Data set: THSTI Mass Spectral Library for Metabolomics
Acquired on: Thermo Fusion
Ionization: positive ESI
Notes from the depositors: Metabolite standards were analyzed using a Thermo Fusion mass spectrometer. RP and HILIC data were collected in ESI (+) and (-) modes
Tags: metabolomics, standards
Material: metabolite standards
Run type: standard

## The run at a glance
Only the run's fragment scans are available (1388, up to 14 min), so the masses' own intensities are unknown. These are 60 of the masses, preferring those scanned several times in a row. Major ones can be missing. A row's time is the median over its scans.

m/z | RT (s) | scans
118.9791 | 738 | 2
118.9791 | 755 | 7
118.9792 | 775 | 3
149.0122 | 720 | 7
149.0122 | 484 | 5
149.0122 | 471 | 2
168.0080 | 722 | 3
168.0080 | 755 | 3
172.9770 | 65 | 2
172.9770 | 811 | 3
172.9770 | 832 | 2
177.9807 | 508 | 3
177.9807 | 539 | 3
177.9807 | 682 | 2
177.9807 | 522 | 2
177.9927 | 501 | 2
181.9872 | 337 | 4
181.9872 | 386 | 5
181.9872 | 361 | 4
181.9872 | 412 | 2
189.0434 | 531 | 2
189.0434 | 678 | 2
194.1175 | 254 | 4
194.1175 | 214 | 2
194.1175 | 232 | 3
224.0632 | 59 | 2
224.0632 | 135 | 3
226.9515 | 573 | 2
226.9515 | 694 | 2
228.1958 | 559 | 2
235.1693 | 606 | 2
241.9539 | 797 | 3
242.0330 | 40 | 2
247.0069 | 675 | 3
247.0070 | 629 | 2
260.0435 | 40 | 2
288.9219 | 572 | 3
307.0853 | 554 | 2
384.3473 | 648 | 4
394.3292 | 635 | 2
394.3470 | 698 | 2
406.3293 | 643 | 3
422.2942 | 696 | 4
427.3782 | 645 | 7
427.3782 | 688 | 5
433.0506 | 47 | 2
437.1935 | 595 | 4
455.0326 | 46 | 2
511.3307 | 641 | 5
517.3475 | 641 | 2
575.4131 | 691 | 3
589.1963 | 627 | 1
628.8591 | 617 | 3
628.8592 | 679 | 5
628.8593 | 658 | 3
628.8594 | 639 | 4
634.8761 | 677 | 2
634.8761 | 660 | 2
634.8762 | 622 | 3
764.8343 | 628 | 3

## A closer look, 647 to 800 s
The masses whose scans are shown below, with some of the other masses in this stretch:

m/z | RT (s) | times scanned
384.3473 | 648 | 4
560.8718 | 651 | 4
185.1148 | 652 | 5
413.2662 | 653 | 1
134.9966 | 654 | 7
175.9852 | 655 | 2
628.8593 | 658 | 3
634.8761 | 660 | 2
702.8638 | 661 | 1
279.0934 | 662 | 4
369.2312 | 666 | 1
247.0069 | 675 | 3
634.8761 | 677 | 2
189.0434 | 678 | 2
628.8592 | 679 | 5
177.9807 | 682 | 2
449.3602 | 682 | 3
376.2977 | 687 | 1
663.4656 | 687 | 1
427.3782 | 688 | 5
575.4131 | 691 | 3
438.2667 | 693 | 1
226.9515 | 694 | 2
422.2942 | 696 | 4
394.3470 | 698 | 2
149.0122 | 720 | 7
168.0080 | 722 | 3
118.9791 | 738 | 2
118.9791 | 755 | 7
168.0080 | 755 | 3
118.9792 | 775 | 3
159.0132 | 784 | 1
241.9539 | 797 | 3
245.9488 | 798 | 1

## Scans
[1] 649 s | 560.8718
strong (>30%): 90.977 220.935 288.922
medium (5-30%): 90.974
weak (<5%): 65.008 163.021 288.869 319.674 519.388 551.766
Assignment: Likely inorganic or metal-containing ion.

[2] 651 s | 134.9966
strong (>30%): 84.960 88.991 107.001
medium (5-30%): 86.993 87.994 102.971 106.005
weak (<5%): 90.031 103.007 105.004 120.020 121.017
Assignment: Probably not a sample metabolite as such: calcium adduct ion, CaC2H7O4+.

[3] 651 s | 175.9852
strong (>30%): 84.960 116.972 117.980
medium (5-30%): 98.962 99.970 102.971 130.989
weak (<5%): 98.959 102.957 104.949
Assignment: Likely inorganic or metal-containing ion.

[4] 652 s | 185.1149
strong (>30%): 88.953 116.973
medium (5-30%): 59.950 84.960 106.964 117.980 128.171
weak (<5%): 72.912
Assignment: Likely inorganic or metal-containing ion.

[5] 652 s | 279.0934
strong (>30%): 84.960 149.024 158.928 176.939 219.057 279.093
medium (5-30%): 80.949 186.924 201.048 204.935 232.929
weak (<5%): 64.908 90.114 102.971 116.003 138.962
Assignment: Composition C18H16OP+; not identified further. Some main peaks are unassigned, so the spectrum may be mixed.

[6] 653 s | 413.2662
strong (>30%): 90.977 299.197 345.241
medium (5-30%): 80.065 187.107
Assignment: Best ion formula, uncertain: C24H38NaO4+.
Annotated peaks: 345.241 C20H34NaO3+ (C4H4O lost); 299.197 C18H28NaO2+

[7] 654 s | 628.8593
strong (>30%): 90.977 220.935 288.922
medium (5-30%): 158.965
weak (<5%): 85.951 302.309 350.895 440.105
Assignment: Likely inorganic or metal-containing ion.

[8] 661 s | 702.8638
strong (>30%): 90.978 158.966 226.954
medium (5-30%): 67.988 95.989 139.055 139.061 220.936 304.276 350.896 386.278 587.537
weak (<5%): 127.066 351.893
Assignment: Formula: undetermined. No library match.

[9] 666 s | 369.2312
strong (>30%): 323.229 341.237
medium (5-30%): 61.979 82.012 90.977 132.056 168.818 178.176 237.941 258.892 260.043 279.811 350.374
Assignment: Mass differences fit CO to 341.237. Formula: undetermined. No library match.

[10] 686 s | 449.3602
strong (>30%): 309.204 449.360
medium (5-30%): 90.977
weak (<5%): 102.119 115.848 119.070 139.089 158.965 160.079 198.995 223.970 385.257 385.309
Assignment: C26H50NaO4+; most likely C26H50O4 as [M+Na]+. No structure assigned.
Possible structures for C26H50O4 [M+Na]+ (probability): bis(8-methylnonyl) hexanedioate, CC(C)CCCCCCCOC(=O)CCCCC(=O)OCCCCCCCC(C)C, p=10%; didecyl hexanedioate, CCCCCCCCCCOC(=O)CCCCC(=O)OCCCCCCCCCC, p=4%; bis(2-propylheptyl) hexanedioate, CCCCCC(CCC)COC(=O)CCCCC(=O)OCC(CCC)CCCCC, p=3%; not listed, p=83%
Annotated peaks: 449.360 C26H50NaO4+ precursor; 309.204 C16H30NaO4+; 119.070 C5H11O3+

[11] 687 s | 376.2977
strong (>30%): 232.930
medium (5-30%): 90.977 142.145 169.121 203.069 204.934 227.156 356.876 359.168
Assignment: Composition C22H43KNO+; not identified further. Another ion of the same compound would help confirm this. Some main peaks are unassigned, so the spectrum may be mixed.

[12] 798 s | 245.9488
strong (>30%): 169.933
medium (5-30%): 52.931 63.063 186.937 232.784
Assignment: Likely inorganic or metal-containing ion.

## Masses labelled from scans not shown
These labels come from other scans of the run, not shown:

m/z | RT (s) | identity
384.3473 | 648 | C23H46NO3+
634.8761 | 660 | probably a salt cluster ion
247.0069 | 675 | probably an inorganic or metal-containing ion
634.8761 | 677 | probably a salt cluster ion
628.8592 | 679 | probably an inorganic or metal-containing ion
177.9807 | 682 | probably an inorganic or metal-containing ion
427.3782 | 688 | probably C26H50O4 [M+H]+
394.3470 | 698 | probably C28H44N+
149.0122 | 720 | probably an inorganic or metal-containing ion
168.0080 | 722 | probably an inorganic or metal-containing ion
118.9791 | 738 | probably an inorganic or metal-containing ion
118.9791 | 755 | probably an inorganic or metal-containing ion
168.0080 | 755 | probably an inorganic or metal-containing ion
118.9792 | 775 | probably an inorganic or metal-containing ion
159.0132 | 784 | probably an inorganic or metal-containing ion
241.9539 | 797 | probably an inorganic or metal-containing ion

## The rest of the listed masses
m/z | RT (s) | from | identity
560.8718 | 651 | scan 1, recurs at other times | probably an inorganic or metal-containing ion (perhaps background, or a peak's tail)
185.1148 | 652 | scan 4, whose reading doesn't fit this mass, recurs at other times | no label (perhaps background, or a peak's tail)
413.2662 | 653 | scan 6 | tentatively C24H38NaO4+
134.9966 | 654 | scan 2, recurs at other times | probably a calcium adduct ion (perhaps background, or a peak's tail)
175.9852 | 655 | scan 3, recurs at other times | probably an inorganic or metal-containing ion (perhaps background, or a peak's tail)
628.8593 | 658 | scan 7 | probably an inorganic or metal-containing ion
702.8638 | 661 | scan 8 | no label
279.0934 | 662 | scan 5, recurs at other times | probably C18H16OP+ (the spectrum may be mixed) (perhaps background, or a peak's tail)
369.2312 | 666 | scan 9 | no label
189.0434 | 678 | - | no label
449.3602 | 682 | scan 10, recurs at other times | probably C26H50O4 [M+Na]+ (perhaps background, or a peak's tail)
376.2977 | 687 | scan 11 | probably C22H43KNO+ (the spectrum may be mixed)
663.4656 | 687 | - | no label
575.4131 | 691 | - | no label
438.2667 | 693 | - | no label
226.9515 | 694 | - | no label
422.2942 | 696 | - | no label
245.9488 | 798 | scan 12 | probably an inorganic or metal-containing ion